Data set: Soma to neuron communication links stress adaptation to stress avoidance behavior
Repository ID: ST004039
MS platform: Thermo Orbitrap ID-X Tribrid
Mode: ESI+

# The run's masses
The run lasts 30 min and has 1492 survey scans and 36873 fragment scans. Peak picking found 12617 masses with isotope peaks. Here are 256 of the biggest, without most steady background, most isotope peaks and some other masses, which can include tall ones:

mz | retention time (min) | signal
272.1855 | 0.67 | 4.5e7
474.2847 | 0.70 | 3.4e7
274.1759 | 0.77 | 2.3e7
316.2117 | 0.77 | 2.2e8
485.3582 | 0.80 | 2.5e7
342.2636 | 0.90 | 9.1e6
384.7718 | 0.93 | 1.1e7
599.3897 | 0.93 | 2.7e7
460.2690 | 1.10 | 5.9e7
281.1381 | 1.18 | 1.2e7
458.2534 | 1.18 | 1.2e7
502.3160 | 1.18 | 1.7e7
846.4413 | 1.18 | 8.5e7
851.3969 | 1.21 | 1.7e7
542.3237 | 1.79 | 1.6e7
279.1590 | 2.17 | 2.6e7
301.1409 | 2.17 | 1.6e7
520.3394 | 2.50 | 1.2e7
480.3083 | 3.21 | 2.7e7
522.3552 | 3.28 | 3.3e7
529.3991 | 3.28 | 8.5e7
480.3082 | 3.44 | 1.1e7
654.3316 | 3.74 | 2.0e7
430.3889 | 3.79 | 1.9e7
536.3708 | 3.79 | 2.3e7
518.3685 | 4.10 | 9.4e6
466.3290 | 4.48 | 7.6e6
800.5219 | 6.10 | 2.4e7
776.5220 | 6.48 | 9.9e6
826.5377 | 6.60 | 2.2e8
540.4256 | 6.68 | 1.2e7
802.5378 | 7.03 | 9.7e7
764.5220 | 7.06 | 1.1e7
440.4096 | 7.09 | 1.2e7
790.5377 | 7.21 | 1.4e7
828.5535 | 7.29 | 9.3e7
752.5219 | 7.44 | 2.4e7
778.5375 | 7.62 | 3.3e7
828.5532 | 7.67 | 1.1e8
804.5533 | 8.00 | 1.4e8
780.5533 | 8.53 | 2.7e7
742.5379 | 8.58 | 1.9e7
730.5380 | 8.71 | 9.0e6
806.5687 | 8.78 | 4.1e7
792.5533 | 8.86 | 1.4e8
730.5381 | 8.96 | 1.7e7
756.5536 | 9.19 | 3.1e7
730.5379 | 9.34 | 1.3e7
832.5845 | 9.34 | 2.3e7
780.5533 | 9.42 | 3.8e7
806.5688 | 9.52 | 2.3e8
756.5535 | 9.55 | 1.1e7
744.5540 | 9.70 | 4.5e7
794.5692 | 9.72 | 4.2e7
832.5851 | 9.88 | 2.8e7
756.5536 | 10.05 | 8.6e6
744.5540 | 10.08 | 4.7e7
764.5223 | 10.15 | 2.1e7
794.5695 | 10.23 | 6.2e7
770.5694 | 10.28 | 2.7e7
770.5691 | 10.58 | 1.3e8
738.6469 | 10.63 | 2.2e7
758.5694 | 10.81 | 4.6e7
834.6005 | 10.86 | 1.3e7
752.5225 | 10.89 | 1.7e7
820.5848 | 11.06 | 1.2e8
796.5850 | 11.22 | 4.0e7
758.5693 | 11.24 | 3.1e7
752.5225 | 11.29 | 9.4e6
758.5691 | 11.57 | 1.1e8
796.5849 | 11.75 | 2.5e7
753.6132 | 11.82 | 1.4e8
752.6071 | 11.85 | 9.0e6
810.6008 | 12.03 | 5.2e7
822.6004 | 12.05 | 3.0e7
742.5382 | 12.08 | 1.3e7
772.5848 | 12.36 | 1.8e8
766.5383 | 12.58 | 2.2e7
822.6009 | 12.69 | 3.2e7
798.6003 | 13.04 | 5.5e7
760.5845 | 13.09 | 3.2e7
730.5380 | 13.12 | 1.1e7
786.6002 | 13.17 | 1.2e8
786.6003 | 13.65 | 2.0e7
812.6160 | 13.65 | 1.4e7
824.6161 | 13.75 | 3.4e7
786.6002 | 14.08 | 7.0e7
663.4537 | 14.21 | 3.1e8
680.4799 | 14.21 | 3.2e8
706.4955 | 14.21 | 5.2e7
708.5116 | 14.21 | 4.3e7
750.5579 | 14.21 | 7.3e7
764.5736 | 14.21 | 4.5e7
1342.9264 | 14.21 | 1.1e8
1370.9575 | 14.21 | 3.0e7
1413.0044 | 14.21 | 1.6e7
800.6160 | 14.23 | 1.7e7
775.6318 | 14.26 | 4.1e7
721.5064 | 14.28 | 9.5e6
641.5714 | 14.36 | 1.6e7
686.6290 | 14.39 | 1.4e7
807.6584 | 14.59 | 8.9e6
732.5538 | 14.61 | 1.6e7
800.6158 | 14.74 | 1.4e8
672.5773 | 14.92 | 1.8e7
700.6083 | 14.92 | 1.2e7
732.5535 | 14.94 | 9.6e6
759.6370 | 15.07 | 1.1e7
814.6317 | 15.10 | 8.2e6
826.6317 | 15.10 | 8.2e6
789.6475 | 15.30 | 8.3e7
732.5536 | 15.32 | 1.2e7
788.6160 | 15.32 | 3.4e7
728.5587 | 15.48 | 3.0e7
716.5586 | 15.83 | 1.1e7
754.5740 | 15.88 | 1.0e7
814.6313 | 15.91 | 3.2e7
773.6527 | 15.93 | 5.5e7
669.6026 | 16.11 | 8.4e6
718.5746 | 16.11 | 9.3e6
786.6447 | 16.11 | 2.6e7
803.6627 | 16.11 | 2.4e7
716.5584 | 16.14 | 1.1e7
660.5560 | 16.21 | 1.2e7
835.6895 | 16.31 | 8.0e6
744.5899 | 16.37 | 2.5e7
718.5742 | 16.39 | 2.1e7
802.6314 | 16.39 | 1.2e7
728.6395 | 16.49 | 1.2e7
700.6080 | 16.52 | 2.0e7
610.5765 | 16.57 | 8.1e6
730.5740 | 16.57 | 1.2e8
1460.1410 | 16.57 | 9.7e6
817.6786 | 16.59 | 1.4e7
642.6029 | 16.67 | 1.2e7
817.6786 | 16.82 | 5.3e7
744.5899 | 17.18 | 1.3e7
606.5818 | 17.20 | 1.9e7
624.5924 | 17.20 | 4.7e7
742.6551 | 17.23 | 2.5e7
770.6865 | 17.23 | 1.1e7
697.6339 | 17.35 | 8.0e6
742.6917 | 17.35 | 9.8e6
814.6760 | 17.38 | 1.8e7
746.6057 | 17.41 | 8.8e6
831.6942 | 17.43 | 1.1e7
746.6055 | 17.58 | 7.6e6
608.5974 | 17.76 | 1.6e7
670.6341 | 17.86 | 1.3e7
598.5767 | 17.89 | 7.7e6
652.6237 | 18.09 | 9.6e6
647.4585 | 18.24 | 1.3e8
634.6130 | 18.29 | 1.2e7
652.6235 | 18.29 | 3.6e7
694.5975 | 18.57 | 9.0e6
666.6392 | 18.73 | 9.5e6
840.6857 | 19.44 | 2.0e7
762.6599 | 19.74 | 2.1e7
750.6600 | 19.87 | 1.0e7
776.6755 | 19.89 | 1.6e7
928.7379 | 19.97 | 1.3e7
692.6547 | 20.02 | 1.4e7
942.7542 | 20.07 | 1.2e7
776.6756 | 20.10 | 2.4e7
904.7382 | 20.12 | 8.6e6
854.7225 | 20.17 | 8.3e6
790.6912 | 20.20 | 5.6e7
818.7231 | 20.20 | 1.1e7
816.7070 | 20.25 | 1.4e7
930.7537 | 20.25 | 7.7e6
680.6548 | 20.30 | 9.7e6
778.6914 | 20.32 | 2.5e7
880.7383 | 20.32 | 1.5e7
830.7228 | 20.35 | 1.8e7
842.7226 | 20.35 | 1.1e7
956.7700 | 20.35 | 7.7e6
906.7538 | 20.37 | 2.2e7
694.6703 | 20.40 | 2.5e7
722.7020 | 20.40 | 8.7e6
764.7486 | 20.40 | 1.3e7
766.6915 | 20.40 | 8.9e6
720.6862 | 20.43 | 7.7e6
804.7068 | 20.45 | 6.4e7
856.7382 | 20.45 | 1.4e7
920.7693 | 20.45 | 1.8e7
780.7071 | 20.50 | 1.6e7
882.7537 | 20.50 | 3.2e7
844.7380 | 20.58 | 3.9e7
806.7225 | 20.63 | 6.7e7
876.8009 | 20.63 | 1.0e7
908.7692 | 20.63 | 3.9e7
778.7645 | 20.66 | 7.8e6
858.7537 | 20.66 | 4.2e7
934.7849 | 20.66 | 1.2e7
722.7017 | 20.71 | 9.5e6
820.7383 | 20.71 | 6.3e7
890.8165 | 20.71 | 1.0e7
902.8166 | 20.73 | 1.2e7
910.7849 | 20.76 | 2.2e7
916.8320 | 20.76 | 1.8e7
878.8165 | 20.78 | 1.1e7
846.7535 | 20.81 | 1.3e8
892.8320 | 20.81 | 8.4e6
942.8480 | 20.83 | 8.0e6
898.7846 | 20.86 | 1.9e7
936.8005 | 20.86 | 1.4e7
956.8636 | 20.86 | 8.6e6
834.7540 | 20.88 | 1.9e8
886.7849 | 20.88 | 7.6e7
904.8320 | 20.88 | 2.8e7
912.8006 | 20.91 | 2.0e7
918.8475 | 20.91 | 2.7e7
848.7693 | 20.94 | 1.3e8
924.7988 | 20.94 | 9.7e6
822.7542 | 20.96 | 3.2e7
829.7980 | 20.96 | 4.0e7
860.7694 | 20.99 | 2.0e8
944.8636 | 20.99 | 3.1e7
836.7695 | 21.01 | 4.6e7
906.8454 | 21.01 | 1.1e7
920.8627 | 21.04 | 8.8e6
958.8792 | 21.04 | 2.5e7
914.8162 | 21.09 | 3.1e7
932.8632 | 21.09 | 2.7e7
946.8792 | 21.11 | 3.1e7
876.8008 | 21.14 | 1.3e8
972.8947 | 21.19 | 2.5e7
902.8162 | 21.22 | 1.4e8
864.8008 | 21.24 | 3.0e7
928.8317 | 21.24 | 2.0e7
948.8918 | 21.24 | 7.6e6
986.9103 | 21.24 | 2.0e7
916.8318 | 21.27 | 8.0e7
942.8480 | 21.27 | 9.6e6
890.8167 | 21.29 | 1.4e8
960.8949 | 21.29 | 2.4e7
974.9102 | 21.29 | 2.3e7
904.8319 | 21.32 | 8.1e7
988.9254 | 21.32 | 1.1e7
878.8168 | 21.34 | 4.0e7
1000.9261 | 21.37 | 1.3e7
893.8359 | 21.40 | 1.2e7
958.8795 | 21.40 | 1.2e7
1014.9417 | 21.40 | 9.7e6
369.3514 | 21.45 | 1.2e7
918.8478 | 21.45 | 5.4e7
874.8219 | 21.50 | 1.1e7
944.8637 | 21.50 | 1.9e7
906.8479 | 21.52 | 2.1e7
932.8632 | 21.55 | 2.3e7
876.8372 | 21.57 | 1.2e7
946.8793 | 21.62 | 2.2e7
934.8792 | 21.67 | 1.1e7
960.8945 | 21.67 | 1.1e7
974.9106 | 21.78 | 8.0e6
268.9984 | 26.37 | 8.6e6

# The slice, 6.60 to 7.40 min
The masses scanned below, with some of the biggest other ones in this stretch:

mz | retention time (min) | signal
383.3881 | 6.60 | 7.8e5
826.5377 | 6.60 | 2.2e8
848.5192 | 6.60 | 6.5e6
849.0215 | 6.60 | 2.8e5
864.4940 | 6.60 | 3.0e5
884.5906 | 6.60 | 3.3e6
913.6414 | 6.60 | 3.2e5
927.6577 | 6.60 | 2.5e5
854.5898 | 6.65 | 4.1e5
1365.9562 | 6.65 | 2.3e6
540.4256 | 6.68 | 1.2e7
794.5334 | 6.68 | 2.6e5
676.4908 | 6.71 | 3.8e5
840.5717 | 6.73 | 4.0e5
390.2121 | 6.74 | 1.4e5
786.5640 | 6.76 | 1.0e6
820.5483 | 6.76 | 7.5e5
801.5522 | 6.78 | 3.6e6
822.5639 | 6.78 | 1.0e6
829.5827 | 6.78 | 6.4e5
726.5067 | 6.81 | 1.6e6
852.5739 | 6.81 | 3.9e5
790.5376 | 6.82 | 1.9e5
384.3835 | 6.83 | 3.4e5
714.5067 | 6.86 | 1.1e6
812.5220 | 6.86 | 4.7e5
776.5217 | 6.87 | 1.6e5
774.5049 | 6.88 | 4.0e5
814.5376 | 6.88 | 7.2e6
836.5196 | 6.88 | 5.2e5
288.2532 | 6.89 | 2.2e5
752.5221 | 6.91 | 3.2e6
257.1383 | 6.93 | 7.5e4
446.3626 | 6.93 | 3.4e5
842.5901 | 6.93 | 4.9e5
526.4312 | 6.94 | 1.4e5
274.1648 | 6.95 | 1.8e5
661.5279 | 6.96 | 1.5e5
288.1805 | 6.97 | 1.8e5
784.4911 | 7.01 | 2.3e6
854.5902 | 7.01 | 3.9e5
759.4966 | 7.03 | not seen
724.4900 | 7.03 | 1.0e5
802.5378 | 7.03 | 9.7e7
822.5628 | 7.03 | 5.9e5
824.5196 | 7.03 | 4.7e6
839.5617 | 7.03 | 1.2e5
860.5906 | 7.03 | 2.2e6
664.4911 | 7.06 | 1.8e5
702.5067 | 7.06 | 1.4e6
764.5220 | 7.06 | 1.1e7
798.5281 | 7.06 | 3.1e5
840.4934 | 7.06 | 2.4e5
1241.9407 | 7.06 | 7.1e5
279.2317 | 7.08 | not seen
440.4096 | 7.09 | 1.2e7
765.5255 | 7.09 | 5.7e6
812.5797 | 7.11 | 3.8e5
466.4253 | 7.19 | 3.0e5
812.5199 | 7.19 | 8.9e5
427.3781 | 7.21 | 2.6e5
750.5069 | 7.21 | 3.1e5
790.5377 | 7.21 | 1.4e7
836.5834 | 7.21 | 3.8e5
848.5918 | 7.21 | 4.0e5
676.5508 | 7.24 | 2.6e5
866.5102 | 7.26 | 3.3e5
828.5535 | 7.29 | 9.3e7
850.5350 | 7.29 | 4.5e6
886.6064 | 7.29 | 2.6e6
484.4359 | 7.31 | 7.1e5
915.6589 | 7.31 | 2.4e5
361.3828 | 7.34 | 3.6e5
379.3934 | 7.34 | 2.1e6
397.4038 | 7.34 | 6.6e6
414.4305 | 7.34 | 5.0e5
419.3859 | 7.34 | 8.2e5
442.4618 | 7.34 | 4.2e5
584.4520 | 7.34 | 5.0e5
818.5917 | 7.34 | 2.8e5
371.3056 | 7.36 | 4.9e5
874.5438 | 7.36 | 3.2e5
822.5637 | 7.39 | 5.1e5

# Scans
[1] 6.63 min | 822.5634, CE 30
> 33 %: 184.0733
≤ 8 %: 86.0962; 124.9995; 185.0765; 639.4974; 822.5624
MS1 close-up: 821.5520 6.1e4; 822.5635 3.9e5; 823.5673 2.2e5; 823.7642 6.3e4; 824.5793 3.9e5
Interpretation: C46H81NO9P+; most likely C46H80NO9P as [M+H]+. No structure assigned. Confidence 0.89. Class: Glycerophospholipids.

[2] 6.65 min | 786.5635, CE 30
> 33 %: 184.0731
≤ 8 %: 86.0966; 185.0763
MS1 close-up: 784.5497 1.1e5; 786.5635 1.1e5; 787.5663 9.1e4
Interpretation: Peaks explained: 184.0731 C5H15NO4P+, 86.0966 C5H12N+. Tentative composition C43H81NO9P+.

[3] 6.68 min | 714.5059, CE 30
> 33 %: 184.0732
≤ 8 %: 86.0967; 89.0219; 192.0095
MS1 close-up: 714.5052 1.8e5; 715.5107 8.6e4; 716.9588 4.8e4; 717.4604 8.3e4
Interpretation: Tentative composition C39H73NO8P+.

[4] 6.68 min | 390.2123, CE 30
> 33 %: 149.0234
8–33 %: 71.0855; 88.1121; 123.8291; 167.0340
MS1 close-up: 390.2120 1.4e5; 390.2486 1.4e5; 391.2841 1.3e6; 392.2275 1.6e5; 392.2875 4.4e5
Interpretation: Small ions: 88.1121 C5H14N+, 71.0855 C5H11+. No formula scored well. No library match.

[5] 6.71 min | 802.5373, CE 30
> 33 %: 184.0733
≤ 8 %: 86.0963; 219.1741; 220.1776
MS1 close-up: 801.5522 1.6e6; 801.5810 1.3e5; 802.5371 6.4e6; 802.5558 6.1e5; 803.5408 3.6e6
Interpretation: Assigned product ions: 219.1741 C15H23O+, 184.0733 C5H15NO4P+. Lipid: PC 38:8 (C46H76NO8P, [M+H]+).

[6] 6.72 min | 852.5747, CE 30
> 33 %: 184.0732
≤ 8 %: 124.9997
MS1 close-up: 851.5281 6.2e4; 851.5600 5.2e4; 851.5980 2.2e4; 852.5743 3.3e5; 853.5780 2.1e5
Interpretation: The ion is C47H83NO10P+. Confidence 0.98.

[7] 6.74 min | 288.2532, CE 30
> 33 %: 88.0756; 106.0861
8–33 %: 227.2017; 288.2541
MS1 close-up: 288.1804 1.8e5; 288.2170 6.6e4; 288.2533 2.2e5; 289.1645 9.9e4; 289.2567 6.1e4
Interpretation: Fragments: 106.0861 C4H12NO2+, 88.0756 C4H10NO+. Lauryl diethanolamide, CCCCCCCCCCCC(=O)N(CCO)CCO or a close isomer (C16H33NO3, [M+H]+). Confidence 0.99. Class: Fatty Acyls.
Possible structures for C16H33NO3 [M+H]+ (probability): 0.16 Lauryl diethanolamide, CCCCCCCCCCCC(=O)N(CCO)CCO; 0.84 other

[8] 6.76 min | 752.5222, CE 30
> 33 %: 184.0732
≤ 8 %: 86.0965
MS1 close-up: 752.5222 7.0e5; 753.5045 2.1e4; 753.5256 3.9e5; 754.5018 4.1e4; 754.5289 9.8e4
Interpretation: C42H75NO8P+; most likely C42H74NO8P as [M+H]+. No structure assigned. Confidence 0.99. Class: Glycerophospholipids.

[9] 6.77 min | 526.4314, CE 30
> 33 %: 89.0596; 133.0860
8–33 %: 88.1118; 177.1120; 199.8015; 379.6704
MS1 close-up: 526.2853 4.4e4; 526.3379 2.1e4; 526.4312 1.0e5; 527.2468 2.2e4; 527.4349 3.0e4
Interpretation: The ion is C27H60NO8+. Confidence 0.99. Class: Organooxygen compounds.

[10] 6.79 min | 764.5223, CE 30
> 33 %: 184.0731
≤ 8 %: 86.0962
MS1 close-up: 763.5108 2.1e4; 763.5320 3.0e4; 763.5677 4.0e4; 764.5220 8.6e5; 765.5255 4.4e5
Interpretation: Tentative composition C43H75NO8P+.

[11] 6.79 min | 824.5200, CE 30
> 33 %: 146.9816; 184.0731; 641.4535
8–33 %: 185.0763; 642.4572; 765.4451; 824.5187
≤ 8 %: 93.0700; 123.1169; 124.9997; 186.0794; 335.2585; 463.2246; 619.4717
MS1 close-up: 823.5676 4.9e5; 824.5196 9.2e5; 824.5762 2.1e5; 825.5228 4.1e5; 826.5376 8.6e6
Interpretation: Comes out with scan 5, and together they fit one molecule, C46H76NO8P, as [M+H]+ there and [M+Na]+ here. The ion is then C46H76NNaO8P+.

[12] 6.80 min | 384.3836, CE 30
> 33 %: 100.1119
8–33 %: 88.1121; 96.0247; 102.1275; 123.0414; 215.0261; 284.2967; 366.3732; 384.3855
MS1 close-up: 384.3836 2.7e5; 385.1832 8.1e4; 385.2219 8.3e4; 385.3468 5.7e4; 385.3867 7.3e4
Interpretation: Assigned product ions: 366.3732 C24H48NO+, 102.1275 C6H16N+, 100.1119 C6H14N+, 88.1121 C5H14N+. C24H50NO2+; most likely C24H49NO2 as [M+H]+. No structure assigned. Confidence 0.86. Class: Fatty Acyls.

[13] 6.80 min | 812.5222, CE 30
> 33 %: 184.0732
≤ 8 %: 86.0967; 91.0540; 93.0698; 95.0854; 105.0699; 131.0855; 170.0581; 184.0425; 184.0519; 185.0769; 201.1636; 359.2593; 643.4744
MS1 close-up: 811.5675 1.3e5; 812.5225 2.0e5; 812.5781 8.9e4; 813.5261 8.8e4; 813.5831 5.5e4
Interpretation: Peaks explained: 184.0732 C5H15NO4P+, 170.0581 C4H13NO4P+. The ion is C47H75NO8P+. Confidence 0.97. Class: Glycerophospholipids.

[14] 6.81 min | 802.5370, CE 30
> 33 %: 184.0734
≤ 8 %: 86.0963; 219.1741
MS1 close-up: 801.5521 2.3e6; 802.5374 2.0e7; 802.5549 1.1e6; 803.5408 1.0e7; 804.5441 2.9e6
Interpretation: PC 38:8, C46H76NO8P, [M+H]+; phosphatidylcholine by its class-specific fragments. Only the total of carbons and double bonds is known.

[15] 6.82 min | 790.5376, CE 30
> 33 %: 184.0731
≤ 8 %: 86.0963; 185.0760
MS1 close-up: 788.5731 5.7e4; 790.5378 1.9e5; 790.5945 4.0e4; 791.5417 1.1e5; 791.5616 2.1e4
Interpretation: The ion is C45H77NO8P+. Confidence 1.00. Class: Glycerophospholipids.

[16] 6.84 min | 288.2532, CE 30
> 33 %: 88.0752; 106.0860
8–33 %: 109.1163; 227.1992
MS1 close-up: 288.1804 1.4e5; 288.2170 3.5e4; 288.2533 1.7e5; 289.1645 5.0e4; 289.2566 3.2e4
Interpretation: Assigned product ions: 227.1992 C14H27O2+, 106.0860 C4H12NO2+, 88.0752 C4H10NO+. Lauryl diethanolamide, CCCCCCCCCCCC(=O)N(CCO)CCO or a close isomer (C16H33NO3, [M+H]+). Confidence 0.99. Class: Fatty Acyls.
Possible structures for C16H33NO3 [M+H]+ (probability): 0.16 Lauryl diethanolamide, CCCCCCCCCCCC(=O)N(CCO)CCO; 0.84 other

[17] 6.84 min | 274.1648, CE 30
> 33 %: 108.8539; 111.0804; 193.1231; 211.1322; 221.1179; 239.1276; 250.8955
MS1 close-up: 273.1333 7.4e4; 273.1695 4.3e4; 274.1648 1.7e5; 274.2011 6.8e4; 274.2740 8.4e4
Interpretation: C13H24NO5+; most likely C13H20O5 as [M+NH4]+. No structure assigned. Confidence 0.93.

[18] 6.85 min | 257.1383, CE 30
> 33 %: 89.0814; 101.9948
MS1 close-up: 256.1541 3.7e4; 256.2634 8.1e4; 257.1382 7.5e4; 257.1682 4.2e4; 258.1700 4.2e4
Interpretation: The ion is C13H21O5+. This ion alone may not settle the call. Confidence 0.96.

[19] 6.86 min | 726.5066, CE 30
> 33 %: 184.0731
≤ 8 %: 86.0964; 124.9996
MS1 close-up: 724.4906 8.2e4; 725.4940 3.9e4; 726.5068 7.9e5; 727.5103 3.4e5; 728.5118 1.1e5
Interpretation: C40H73NO8P+; most likely C40H72NO8P as [M+H]+. No structure assigned. Confidence 0.96.

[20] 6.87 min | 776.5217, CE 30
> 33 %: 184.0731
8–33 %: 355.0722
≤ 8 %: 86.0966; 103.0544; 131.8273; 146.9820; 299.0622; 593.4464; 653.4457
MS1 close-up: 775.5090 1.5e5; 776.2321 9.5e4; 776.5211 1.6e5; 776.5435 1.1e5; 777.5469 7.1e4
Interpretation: Fragment formulas: 355.0722 C19H16O5P+, 184.0731 C5H15NO4P+, 86.0966 C5H12N+. [M+H]+ of PC 36:7, C44H74NO8P. Confidence 0.95.

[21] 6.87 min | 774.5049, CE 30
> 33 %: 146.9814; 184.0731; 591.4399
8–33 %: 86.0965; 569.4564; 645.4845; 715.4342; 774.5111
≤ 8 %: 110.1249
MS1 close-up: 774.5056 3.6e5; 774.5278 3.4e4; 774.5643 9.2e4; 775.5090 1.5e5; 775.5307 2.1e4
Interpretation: Assigned ions: 591.4399 C39H59O4+, 146.9814 C2H5NaO4P+, 86.0965 C5H12N+. The ion is C42H74NNaO8P+. Confidence 0.96. Class: Glycerophospholipids.

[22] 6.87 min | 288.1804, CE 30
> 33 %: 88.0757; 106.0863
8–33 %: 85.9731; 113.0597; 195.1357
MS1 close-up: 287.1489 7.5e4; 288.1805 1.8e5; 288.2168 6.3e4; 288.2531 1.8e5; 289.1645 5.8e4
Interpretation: Fragments: 113.0597 C6H9O2+, 106.0863 C4H12NO2+, 88.0757 C4H10NO+. The ion is C14H26NO5+. Confidence 0.93.
Possible structures for C14H25NO5 [M+H]+ (probability): 0.15 CC(C)(C)OC(=O)N(CCCC=O)C(=O)OC(C)(C)C; 0.85 other

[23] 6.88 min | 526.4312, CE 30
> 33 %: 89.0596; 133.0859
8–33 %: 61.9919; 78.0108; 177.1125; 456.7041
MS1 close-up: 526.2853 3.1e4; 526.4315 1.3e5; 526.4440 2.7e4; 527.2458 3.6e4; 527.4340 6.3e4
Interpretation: C27H60NO8+; most likely C27H56O8 as [M+NH4]+. No structure assigned. Confidence 0.92. Class: Organooxygen compounds.
Possible structures for C27H56O8 [M+NH4]+ (probability): 0.19 CCCCCCCCCCCCCOCCOCCOCCOCCOCCOCCOCCO; 0.10 CCCCCCCCCCCC(C)OCCOCCOCCOCCOCCOCCOCCO (in silico); 0.71 other

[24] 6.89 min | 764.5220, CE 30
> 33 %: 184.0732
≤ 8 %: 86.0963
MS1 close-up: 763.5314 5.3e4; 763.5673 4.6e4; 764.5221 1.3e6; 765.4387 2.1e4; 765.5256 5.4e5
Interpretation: Tentative composition C43H75NO8P+.

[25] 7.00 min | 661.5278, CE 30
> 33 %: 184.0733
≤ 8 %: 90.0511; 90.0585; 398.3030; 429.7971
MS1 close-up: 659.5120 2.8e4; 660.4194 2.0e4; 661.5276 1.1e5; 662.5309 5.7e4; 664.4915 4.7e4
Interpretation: Fragments: 398.3030 C19H45NO5P+, 184.0733 C5H15NO4P+. sphingomyelin; SM 31:1;O2; C36H73N2O6P; [M+H]+. Sum composition; the individual chains are not resolved.

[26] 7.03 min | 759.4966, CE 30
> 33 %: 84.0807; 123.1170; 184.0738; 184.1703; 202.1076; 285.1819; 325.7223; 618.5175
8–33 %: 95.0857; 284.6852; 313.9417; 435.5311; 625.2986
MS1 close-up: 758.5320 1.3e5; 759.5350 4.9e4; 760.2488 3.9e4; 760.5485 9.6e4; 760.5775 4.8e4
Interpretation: Small ions: 123.1170 C9H15+, 95.0857 C7H11+, 84.0807 C5H10N+. Commonly read as 84.0807 (lysine or pipecolate immonium), though other structures fit. No formula scored well. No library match.

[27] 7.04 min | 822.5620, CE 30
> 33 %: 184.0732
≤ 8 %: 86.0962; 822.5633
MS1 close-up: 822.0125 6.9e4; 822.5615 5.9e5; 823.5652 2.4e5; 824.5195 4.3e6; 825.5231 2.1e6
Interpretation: The ion is C44H82NNaO9P+. This ion alone may not settle the call. Confidence 0.94.

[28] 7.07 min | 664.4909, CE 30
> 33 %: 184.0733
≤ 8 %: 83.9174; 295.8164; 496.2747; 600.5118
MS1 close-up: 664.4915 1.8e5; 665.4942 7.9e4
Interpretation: [M+H]+ of PC 27:0, C35H70NO8P (rule-based lipid annotation). Sum composition; the individual chains are not resolved.

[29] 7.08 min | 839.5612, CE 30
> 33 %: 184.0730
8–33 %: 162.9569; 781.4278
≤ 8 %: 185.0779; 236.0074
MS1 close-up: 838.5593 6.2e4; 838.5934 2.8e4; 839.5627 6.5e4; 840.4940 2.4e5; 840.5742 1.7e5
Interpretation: The ion is C46H81NO10P+. What was isolated is the M+1 isotope of that ion. Confidence 0.94.

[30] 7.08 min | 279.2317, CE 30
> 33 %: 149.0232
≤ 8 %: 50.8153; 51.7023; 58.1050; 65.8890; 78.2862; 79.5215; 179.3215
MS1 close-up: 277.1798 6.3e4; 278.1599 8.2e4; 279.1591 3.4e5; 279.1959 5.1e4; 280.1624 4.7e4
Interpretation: Tentative composition C18H31O2+. May be an in-source fragment. Some main peaks are unassigned, so the spectrum may be mixed.

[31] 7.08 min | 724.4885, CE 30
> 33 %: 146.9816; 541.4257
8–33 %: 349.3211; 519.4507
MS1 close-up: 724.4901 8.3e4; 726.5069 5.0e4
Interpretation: Fragment formulas: 541.4257 C35H57O4+, 146.9816 C2H5NaO4P+. C38H72NNaO8P+; most likely C38H72NO8P as [M+Na]+. No structure assigned. Confidence 0.90. Class: Glycerophospholipids.

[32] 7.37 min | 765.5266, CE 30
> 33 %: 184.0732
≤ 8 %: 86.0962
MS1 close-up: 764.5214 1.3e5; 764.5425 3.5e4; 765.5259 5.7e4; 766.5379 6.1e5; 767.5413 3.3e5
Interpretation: C43H75NO8P+; most likely C43H74NO8P as [M+H]+. No structure assigned. Confidence 0.71. Class: Glycerophospholipids. What was isolated is the M+1 isotope of that ion.

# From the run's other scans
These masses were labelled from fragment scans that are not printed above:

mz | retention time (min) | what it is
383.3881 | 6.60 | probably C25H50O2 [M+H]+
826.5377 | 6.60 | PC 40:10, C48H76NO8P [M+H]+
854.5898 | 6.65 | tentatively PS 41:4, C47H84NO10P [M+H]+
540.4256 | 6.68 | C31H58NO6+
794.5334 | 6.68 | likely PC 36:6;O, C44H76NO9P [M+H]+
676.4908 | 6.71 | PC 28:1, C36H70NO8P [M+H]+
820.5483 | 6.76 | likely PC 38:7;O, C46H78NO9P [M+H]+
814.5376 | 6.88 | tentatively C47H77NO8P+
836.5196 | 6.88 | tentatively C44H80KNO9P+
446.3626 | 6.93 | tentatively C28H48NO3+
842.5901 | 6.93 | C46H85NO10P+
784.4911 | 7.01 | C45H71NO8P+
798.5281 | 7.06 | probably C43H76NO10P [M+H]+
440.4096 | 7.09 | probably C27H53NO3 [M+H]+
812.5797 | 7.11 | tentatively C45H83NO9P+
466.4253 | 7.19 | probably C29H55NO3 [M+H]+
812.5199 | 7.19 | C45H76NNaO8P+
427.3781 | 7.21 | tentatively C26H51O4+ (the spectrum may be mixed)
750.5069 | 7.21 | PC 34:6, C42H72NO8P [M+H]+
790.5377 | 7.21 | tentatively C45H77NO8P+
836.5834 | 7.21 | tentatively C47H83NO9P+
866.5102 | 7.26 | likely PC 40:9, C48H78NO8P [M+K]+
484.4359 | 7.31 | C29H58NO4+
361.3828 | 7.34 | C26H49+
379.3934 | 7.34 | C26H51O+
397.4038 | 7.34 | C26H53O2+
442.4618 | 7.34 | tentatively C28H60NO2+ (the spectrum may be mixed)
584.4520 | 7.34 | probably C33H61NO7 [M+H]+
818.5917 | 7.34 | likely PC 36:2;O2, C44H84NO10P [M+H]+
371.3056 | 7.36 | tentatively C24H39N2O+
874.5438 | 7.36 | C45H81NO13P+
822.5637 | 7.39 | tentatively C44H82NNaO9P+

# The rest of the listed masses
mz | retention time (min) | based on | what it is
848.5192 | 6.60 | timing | probably [M+Na]+ of the molecule that gives 826.5377 (PC 40:10)
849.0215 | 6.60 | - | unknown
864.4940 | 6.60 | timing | probably [M+K]+ of the molecule that gives 826.5377 (PC 40:10)
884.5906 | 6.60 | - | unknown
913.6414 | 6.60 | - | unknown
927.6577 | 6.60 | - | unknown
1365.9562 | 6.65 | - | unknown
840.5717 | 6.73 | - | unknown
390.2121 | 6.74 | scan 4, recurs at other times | unknown (perhaps background, or a peak's tail)
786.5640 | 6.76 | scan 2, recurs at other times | tentatively C43H81NO9P+ (perhaps background, or a peak's tail)
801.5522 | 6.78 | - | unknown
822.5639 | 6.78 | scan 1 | probably C46H80NO9P [M+H]+
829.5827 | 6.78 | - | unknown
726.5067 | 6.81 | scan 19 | probably C40H72NO8P [M+H]+
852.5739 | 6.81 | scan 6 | C47H83NO10P+
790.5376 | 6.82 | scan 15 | C45H77NO8P+
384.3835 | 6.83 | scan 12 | probably C24H49NO2 [M+H]+
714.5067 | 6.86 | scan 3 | tentatively C39H73NO8P+
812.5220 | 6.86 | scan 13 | C47H75NO8P+
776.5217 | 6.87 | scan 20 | PC 36:7, C44H74NO8P [M+H]+
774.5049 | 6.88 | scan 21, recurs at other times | C42H74NNaO8P+ (perhaps background, or a peak's tail)
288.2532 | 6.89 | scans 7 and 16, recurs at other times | Lauryl diethanolamide or an isomer, C16H33NO3 [M+H]+, usually a lab contaminant (perhaps background, or a peak's tail)
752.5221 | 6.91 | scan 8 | probably C42H74NO8P [M+H]+
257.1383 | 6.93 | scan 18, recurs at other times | probably C13H21O5+ (perhaps background, or a peak's tail)
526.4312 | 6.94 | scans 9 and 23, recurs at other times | probably C27H56O8 [M+NH4]+ (perhaps background, or a peak's tail)
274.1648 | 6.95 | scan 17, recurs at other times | probably C13H20O5 [M+NH4]+ (perhaps background, or a peak's tail)
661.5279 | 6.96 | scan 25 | SM 31:1;O2, C36H73N2O6P [M+H]+
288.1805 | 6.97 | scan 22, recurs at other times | C14H26NO5+ (perhaps background, or a peak's tail)
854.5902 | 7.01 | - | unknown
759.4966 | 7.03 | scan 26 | unknown
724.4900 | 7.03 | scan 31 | probably C38H72NO8P [M+Na]+
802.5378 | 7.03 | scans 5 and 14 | PC 38:8, C46H76NO8P [M+H]+
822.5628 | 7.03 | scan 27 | probably C44H82NNaO9P+
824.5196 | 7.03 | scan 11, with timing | probably [M+Na]+ of the molecule that gives 802.5378 (PC 38:8)
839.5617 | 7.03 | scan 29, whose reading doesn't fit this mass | unknown
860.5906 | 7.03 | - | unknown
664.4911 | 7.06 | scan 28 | PC 27:0, C35H70NO8P [M+H]+
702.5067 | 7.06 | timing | probably [M+H]+ of the molecule that gives 724.4900 (C38H72NO8P)
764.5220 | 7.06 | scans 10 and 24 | tentatively C43H75NO8P+
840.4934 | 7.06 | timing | probably [M+K]+ of the molecule that gives 802.5378 (PC 38:8)
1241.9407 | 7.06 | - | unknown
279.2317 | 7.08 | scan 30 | tentatively C18H31O2+ (the spectrum may be mixed) (not in the survey scan, so doubtful)
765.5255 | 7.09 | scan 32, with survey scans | probably an isotope peak of 764.5220
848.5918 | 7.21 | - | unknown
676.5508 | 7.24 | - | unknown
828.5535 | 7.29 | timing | probably [M+H]+ of the molecule that gives 866.5102 (likely PC 40:9)
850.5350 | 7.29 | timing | probably [M+Na]+ of the molecule that gives 866.5102 (likely PC 40:9)
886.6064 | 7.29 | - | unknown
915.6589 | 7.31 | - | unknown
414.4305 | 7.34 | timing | probably [M+NH4]+ of the molecule that gives 397.4038 (C26H52O2)
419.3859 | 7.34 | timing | probably [M+Na]+ of the molecule that gives 397.4038 (C26H52O2)

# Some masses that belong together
- At 6.60 min, 3 masses probably come from one molecule, PC 40:10 (C48H76NO8P): 826.5377 [M+H]+, 848.5192 [M+Na]+ and 864.4940 [M+K]+.
- At 7.03 min, 3 masses probably come from one molecule, PC 38:8 (C46H76NO8P): 802.5378 [M+H]+, 824.5196 [M+Na]+ and 840.4934 [M+K]+.
- At 7.03 min, 2 masses probably come from one molecule, C38H72NO8P: 724.4900 [M+Na]+ and 702.5067 [M+H]+.
- At 7.26 min, 3 masses probably come from one molecule, likely PC 40:9 (C48H78NO8P): 866.5102 [M+K]+, 828.5535 [M+H]+ and 850.5350 [M+Na]+.
- At 7.34 min, 3 masses probably come from one molecule, C26H52O2: 397.4038 [M+H]+, 419.3859 [M+Na]+ and 414.4305 [M+NH4]+.